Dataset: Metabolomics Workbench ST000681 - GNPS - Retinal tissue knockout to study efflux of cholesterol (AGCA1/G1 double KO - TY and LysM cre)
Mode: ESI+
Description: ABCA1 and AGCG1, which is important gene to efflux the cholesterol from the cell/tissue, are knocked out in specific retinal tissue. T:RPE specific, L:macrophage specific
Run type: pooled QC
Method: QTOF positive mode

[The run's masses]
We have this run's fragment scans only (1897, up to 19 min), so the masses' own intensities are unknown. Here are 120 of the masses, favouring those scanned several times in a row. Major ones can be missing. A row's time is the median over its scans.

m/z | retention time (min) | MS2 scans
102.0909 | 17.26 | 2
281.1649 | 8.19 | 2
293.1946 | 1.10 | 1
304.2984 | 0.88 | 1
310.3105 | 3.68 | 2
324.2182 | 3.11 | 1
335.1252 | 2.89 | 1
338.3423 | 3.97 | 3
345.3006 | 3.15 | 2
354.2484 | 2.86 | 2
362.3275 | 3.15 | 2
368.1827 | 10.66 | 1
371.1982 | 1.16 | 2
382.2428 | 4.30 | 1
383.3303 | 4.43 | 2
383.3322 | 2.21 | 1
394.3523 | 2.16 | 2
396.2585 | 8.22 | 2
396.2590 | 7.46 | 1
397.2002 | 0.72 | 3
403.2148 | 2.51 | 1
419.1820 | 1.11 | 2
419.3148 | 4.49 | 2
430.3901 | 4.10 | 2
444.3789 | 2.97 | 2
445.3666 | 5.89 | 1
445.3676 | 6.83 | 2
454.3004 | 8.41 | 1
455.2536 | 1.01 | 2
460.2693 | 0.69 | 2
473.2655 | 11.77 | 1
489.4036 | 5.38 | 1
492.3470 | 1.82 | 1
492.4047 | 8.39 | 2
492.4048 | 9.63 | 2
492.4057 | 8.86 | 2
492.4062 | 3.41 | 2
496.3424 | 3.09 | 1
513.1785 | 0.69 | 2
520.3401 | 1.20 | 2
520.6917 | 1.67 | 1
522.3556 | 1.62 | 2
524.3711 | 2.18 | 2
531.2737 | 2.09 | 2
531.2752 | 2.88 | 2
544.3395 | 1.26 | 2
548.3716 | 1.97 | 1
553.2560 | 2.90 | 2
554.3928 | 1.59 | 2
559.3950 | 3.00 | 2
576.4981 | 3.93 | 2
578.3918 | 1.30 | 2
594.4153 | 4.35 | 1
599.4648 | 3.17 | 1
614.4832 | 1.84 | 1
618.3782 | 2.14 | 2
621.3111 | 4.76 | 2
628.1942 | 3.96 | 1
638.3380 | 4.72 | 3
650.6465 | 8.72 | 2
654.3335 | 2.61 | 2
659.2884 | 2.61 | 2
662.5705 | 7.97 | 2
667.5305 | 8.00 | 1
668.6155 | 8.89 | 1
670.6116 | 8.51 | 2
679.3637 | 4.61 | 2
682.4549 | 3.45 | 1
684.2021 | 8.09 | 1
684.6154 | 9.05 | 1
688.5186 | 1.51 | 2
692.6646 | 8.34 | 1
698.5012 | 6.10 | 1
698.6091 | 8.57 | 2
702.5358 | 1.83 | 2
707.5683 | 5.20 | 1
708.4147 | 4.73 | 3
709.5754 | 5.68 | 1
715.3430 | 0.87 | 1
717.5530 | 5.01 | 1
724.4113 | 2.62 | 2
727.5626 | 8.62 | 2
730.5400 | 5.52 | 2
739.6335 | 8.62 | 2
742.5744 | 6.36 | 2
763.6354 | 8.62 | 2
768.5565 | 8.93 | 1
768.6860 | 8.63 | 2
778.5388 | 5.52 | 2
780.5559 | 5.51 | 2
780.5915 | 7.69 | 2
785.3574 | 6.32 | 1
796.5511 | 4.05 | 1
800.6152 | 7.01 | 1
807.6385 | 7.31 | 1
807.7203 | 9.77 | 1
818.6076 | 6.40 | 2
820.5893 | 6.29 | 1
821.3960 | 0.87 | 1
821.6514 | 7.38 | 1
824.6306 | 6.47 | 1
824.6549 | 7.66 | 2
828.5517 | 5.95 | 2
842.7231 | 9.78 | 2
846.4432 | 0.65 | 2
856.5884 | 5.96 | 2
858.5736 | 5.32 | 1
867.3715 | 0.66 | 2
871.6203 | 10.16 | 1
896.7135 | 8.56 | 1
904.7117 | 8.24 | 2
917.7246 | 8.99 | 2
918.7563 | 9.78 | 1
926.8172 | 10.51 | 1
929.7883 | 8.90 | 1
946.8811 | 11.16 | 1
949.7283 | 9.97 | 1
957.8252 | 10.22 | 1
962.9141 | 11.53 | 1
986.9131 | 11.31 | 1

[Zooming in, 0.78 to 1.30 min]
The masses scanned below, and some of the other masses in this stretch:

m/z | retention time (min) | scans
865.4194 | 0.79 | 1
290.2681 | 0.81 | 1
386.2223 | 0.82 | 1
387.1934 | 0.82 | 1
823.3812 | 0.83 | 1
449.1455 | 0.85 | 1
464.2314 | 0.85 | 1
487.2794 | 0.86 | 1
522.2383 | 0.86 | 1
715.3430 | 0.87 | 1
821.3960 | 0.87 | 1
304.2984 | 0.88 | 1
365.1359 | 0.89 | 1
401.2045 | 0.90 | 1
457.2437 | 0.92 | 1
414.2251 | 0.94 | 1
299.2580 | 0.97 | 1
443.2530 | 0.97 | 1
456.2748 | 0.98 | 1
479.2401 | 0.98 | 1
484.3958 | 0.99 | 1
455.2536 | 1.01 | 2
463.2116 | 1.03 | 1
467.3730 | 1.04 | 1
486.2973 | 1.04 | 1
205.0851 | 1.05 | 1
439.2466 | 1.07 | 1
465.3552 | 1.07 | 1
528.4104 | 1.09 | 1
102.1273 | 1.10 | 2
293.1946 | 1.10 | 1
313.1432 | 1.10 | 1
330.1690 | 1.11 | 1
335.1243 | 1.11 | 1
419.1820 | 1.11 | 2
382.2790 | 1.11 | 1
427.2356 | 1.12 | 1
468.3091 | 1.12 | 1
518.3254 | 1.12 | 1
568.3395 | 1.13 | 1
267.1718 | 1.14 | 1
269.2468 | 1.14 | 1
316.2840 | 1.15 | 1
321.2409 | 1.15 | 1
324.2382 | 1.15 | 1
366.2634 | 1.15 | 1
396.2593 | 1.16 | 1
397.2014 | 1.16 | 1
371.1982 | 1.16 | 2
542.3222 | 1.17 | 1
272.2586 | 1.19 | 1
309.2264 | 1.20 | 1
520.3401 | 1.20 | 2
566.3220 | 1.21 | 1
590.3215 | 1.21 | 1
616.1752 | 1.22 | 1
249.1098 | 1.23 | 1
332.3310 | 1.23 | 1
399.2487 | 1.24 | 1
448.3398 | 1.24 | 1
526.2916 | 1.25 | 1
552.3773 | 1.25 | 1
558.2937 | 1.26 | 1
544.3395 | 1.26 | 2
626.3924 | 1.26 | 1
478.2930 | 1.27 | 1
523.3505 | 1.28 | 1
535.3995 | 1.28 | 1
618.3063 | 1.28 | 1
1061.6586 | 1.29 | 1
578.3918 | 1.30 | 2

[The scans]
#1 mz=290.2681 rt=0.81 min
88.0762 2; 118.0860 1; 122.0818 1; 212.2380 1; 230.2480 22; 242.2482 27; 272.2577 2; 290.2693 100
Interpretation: Ion formula probably C16H36NO3+. (p = 0.88).
Fragment ions: 88.0762 C4H10NO+ | 118.0860 C5H12NO2+ | 122.0818 C4H12NO3+ | 212.2380 C14H30N+ loss of C2H6O3 | 230.2480 C14H32NO+ loss of C2H4O2 | 242.2482 C15H32NO+ loss of CH4O2 | 272.2577 C16H34NO2+ loss of H2O | 290.2693 C16H36NO3+ (precursor)

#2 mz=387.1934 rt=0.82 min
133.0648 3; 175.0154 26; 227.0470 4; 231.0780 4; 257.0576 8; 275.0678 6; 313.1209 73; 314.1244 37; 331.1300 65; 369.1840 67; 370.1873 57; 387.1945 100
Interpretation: Ion formula probably C19H32O6P+. (p = 0.58).
Fragment ions: 133.0648 C9H9O+ | 175.0154 C6H8O4P+ | 227.0470 C10H12O4P+ | 231.0780 C10H16O4P+ | 257.0576 C11H14O5P+ | 275.0678 C11H16O6P+ | 313.1209 C15H22O5P+ loss of C4H10O | 331.1300 C15H24O6P+ loss of C4H8 | 369.1840 C19H30O5P+ loss of H2O | 387.1945 C19H32O6P+ (precursor)
Possible structures for C19H31O6P [M+H]+ (probability): CC(C)(C)c1ccc(OP2(=O)OCC(CO)(CO)CO2)c(C(C)(C)C)c1 (in silico) (0.14) | other (0.86)

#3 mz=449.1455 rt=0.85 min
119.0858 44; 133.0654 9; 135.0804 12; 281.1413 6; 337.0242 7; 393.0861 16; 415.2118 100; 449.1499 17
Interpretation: Low-mass fragments fit 135.0804 C9H11O+, 119.0858 C9H11+.

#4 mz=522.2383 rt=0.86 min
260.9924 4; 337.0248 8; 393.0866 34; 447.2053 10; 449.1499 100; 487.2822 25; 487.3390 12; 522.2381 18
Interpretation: Formula candidates: C23H42NO8P2+ 0.09. Mass differences fit C2H5NO2 to 447.2053.

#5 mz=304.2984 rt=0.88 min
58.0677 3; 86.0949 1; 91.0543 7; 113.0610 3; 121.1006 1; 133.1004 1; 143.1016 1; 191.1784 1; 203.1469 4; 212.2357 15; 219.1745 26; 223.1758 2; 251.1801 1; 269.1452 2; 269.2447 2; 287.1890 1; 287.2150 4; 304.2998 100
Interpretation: Ion formula probably C21H38N+. This scan alone may not settle the call.

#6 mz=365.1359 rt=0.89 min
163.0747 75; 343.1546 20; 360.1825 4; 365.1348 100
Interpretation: Likely Di(propylene glycol) dibenzoate, CC(COCC(C)OC(=O)c1ccccc1)OC(=O)c1ccccc1 (C20H22O5, [M+Na]+). This ion alone may not settle the call. (p = 0.70).
Fragment ions: 163.0747 C10H11O2+ (*CC(C)OC(=O)c1ccccc1) | 365.1348 C20H22NaO5+ (precursor)

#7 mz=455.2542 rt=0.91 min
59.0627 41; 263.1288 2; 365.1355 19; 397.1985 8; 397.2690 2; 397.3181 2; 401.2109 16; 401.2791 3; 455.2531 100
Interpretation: Ion formula C26H35N2O5+; adduct and structure open. This ion alone may not settle the call.

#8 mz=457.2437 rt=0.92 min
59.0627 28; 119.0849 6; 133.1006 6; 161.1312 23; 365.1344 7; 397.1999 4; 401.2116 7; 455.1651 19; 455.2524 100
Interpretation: Low-mass fragments fit 133.1006 C10H13+, 119.0849 C9H11+.

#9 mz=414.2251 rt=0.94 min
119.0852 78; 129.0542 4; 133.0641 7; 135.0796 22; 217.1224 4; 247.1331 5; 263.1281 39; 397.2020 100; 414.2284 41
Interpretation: C24H32NO5+; most likely C24H28O5 as [M+NH4]+. No structure assigned. (p = 0.88).
Fragment ions: 119.0852 C9H11+ | 129.0542 C6H9O3+ | 133.0641 C9H9O+ | 135.0796 C9H11O+ | 217.1224 C14H17O2+ | 247.1331 C15H19O3+ | 263.1281 C15H19O4+ | 397.2020 C24H29O5+ loss of NH3 | 414.2284 C24H32NO5+ (precursor)

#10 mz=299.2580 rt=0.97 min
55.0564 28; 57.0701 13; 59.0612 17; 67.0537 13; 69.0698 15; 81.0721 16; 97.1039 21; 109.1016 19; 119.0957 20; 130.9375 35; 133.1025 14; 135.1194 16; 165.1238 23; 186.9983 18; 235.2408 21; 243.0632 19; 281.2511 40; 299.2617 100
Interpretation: Mass differences fit CH2O2 + H2O to 235.2408. Low-mass fragments fit 109.1016 C8H13+, 69.0698 C5H9+, 67.0537 C5H7+, 59.0612 C2H7N2+, 57.0701 C4H9+.

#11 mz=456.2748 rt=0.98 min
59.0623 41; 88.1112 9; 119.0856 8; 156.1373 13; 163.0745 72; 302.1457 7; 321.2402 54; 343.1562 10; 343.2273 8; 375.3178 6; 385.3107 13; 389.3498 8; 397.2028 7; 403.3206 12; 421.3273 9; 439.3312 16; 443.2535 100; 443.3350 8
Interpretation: Low-mass fragments fit 119.0856 C9H11+, 88.1112 C5H14N+.

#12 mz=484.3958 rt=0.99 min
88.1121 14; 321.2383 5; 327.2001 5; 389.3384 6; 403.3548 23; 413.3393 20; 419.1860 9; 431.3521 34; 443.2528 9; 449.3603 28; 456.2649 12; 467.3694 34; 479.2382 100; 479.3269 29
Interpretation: Mass differences fit NH3 to 467.3694. Low-mass fragments fit 88.1121 C5H14N+.

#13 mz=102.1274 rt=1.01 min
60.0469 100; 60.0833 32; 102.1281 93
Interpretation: Ion formula probably C6H16N+.

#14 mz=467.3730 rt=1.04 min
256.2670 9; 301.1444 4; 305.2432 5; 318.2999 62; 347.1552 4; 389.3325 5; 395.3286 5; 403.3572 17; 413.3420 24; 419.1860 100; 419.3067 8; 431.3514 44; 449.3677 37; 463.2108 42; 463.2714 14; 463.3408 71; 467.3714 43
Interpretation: Ion formula probably C28H51O5+. Much of the strong signal is not assigned to this ion.

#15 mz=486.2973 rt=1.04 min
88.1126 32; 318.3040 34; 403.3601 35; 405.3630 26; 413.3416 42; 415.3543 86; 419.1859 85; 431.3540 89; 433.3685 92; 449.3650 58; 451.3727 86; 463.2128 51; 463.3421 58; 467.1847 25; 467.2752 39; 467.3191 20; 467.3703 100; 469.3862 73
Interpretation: Low-mass fragments fit 88.1126 C5H14N+.

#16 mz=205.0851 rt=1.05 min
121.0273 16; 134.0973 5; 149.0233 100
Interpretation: Ion formula probably C12H13O3+. (p = 0.52).
Fragment ions: 149.0233 C8H5O3+ loss of C4H8
Possible structures for C12H14O4 [M+H-H2O]+ (probability): Diethyl phthalate, CCOC(=O)c1ccccc1C(=O)OCC (0.17) | other (0.83)

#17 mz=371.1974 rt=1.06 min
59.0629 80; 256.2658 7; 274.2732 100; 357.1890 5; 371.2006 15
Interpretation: Ion formula C21H27N2O4+; adduct and structure open. This ion alone may not settle the call. Much of the strong signal is not assigned to this ion.

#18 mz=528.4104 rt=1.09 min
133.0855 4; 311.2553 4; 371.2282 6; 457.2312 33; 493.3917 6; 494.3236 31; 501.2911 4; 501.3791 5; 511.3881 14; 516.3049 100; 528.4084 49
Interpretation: Ion formula probably C26H58NO9+. This scan alone may not settle the call. Much of the strong signal is not assigned to this ion.

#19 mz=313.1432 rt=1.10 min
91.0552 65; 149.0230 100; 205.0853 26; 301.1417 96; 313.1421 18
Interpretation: [M+H]+ of C19H20O4; probably Benzyl butyl phthalate, CCCCOC(=O)c1ccccc1C(=O)OCc1ccccc1 or a near isomer. (p = 0.84).
Fragment ions: 149.0230 C8H5O3+ | 205.0853 C12H13O3+ | 313.1421 C19H21O4+ (precursor)
Possible structures for C19H20O4 [M+H]+ (probability): Benzyl butyl phthalate, CCCCOC(=O)c1ccccc1C(=O)OCc1ccccc1 (0.43) | other (0.57)

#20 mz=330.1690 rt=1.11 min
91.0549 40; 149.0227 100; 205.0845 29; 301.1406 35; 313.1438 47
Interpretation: [M+NH4]+ of C19H20O4: Benzyl butyl phthalate, CCCCOC(=O)c1ccccc1C(=O)OCc1ccccc1, or an isomer much like it. (p = 0.98). Class: Benzene and substituted derivatives.
Fragment ions: 91.0549 C7H7+ | 149.0227 C8H5O3+ | 313.1438 C19H21O4+ loss of NH3

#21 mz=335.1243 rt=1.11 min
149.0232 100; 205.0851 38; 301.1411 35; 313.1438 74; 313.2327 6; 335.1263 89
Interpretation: Appears at about the same time as scan 20, and the two masses fit one molecule, C19H20O4, as [M+NH4]+ there and [M+Na]+ here. Going by this scan only: Ion formula probably C16H24KO5+. This ion alone may not settle the call. (p = 0.85).
Fragment ions: 149.0232 C8H5O3+ | 205.0851 C12H13O3+ | 335.1263 C16H24KO5+ (precursor)

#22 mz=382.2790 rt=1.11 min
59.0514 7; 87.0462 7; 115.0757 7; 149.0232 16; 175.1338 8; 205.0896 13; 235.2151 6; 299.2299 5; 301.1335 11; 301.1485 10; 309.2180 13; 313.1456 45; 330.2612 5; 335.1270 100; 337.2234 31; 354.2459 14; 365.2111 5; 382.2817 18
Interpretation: Mass differences fit C2H4 to 354.2459. Low-mass fragments fit 115.0757 C6H11O2+.

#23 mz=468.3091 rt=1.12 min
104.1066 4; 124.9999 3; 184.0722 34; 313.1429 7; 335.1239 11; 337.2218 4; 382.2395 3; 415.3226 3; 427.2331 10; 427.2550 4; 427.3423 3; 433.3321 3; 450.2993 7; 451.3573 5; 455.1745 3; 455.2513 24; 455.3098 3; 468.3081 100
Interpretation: Lipid: LPC 14:0 (C22H46NO7P, [M+H]+).
Fragment ions: 104.1066 C5H14NO+ | 124.9999 C2H6O4P+ | 184.0722 C5H15NO4P+ | 450.2993 C22H45NO6P+ loss of H2O | 468.3081 C22H47NO7P+ (precursor)

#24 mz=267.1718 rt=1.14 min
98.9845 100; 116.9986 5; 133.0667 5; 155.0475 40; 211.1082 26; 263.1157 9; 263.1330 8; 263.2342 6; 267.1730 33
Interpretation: Likely Tributyl phosphate, CCCCOP(=O)(OCCCC)OCCCC (C12H27O4P, [M+H]+). (p = 0.86). Class: Organic phosphoric acids and derivatives. This scan alone may not settle the call.
Fragment ions: 98.9845 H4O4P+ | 155.0475 C4H12O4P+ | 211.1082 C8H20O4P+ (*OP(=O)(OCCCC)OCCCC) | 267.1730 C12H28O4P+ (precursor)
Possible structures for C12H27O4P [M+H]+ (probability): Tributyl phosphate, CCCCOP(=O)(OCCCC)OCCCC (0.86) | other (0.14)

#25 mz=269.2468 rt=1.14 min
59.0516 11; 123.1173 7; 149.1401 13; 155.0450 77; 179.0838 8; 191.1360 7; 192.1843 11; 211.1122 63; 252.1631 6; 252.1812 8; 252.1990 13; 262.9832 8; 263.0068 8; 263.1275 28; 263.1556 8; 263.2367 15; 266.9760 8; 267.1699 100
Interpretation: Low-mass fragments fit 123.1173 C9H15+.

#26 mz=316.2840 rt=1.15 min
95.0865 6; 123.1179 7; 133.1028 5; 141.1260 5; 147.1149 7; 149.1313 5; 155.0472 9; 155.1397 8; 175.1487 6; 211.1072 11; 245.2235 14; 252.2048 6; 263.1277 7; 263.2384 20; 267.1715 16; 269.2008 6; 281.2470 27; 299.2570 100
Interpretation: C18H38NO3+; most likely C18H34O3 as [M+NH4]+. No structure assigned. This scan alone may not settle the call. (p = 0.73).
Fragment ions: 149.1313 C11H17+ | 281.2470 C18H33O2+ loss of H2O + NH3 | 299.2570 C18H35O3+ loss of NH3
Possible structures for C18H34O3 [M+NH4]+ (probability): 10-Oxooctadecanoic acid, CCCCCCCCC(=O)CCCCCCCCC(=O)O (0.08) | FA 18:1+1O, CCCCCCCCC1OC1CCCCCCCC(=O)O (0.08) | 9-Oxooctadecanoic acid, CCCCCCCCCC(=O)CCCCCCCC(=O)O (0.07) | 12-Oxooctadecanoic acid, CCCCCCC(=O)CCCCCCCCCCC(=O)O (0.03) | 11-Oxooctadecanoic acid, CCCCCCCC(=O)CCCCCCCCCC(=O)O (0.03) | other (0.71)

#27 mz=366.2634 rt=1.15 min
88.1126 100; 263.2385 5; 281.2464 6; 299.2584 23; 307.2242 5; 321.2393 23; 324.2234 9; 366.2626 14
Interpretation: Formula candidates: C21H36NO4+ 0.60. Under C21H36NO4+: peaks explained: 299.2584 C18H35O3+, 281.2464 C18H33O2+, 88.1126 C5H14N+.

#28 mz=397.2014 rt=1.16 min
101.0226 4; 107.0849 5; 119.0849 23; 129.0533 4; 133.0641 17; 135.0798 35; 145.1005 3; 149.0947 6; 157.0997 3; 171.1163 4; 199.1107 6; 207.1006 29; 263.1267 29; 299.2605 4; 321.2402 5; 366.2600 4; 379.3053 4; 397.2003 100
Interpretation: Ion formula probably C24H29O5+. (p = 0.58).
Fragment ions: 101.0226 C4H5O3+ | 107.0849 C8H11+ | 119.0849 C9H11+ | 133.0641 C9H9O+ | 135.0798 C9H11O+ | 145.1005 C11H13+ | 171.1163 C13H15+ | 199.1107 C14H15O+ | 207.1006 C12H15O3+ | 263.1267 C15H19O4+ | 397.2003 C24H29O5+ (precursor)
Possible structures for C24H30O6 [M+H-H2O]+ (probability): Dimethyldibenzylidene sorbitol, Cc1ccc(C2OC3COC(c4ccc(C)c(C)c4)OC3C(C(O)CO)O2)cc1C (0.10) | Cc1cc(C)cc(C2OC3COC(c4cc(C)cc(C)c4)OC3C(C(O)CO)O2)c1 (0.03) | other (0.87)

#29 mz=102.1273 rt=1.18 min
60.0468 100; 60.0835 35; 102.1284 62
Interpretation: Ion formula probably C6H16N+. Much of the strong signal is not assigned to this ion.

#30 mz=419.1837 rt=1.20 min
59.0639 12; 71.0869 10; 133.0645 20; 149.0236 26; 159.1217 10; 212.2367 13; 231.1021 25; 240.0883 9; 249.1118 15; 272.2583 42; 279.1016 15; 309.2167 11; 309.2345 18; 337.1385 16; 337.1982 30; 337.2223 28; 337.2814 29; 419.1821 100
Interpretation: No confident match or formula.

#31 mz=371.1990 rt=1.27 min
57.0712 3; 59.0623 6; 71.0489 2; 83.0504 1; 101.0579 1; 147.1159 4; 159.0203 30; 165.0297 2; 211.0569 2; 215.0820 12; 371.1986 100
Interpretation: Likely metal adduct ion. (p = 0.51)

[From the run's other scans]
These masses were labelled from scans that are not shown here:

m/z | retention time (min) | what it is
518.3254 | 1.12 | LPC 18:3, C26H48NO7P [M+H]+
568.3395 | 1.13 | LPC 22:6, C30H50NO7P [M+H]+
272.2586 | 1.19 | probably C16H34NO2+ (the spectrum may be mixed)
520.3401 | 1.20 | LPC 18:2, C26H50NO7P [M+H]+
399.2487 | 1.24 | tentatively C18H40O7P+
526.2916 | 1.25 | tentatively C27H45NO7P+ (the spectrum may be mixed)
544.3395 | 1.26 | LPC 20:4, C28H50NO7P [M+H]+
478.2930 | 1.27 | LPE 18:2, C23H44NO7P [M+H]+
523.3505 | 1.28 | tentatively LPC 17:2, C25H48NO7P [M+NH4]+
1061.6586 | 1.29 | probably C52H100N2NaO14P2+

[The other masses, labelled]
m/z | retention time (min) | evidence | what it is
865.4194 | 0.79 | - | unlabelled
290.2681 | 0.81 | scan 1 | tentatively C16H36NO3+
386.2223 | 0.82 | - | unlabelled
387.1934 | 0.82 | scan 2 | tentatively C19H32O6P+
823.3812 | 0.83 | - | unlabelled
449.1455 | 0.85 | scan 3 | unlabelled
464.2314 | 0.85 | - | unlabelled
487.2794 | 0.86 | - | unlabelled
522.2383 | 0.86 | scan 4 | unlabelled
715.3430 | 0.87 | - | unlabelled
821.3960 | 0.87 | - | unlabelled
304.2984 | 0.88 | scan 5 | tentatively C21H38N+
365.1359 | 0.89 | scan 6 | likely Di(propylene glycol) dibenzoate, C20H22O5 [M+Na]+, usually a lab contaminant
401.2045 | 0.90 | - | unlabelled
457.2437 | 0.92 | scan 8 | unlabelled
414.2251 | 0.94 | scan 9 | probably C24H28O5 [M+NH4]+
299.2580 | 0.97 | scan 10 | unlabelled
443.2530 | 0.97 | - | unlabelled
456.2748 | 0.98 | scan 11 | unlabelled
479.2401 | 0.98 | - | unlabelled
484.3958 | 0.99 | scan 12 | unlabelled
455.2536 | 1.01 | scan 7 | probably C26H35N2O5+
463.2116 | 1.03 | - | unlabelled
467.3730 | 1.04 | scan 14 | tentatively C28H51O5+ (the spectrum may be mixed)
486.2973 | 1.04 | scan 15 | unlabelled
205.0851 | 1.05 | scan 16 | tentatively C12H13O3+
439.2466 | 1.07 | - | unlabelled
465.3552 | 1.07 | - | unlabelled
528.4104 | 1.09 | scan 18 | tentatively C26H58NO9+ (the spectrum may be mixed)
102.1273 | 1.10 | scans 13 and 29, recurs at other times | tentatively C6H16N+ (perhaps background, or a peak's tail)
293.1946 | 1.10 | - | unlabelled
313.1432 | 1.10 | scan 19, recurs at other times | likely Benzyl butyl phthalate or an isomer, C19H20O4 [M+H]+, usually a lab contaminant (perhaps background, or a peak's tail)
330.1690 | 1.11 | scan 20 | Benzyl butyl phthalate or an isomer, C19H20O4 [M+NH4]+, usually a lab contaminant
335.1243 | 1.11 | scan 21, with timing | tentatively C16H24KO5+, though it may just be [M+Na]+ of the molecule that gives 330.1690 (Benzyl butyl phthalate or an isomer), usually a lab contaminant
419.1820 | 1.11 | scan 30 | unlabelled
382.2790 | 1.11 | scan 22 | unlabelled
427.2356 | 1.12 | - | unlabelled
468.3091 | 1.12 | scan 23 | LPC 14:0, C22H46NO7P [M+H]+
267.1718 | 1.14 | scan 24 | likely Tributyl phosphate, C12H27O4P [M+H]+, usually a lab contaminant
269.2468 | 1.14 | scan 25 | unlabelled
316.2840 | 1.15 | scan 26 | probably C18H34O3 [M+NH4]+
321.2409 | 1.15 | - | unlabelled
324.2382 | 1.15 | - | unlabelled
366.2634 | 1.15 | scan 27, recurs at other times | unlabelled (perhaps background, or a peak's tail)
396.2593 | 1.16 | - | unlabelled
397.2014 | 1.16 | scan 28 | tentatively C24H29O5+
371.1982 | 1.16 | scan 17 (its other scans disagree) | probably C21H27N2O4+ (the spectrum may be mixed)
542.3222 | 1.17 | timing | probably [M+Na]+ of the molecule that gives 520.3401 (LPC 18:2)
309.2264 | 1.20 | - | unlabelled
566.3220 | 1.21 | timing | probably [M+Na]+ of the molecule that gives 544.3395 (LPC 20:4)
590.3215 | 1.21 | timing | probably [M+Na]+ of the molecule that gives 568.3395 (LPC 22:6)
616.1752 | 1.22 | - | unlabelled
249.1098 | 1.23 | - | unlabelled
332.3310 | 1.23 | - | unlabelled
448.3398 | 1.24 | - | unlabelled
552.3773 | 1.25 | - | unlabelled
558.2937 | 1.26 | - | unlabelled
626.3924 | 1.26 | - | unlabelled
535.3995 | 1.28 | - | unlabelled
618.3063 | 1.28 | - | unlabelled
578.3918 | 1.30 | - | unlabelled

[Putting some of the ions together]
- At 1.13 min, 2 masses probably come from one molecule, LPC 22:6 (C30H50NO7P): 568.3395 [M+H]+ and 590.3215 [M+Na]+.
- At 1.20 min, 2 masses probably come from one molecule, LPC 18:2 (C26H50NO7P): 520.3401 [M+H]+ and 542.3222 [M+Na]+.
- At 1.26 min, 2 masses probably come from one molecule, LPC 20:4 (C28H50NO7P): 544.3395 [M+H]+ and 566.3220 [M+Na]+.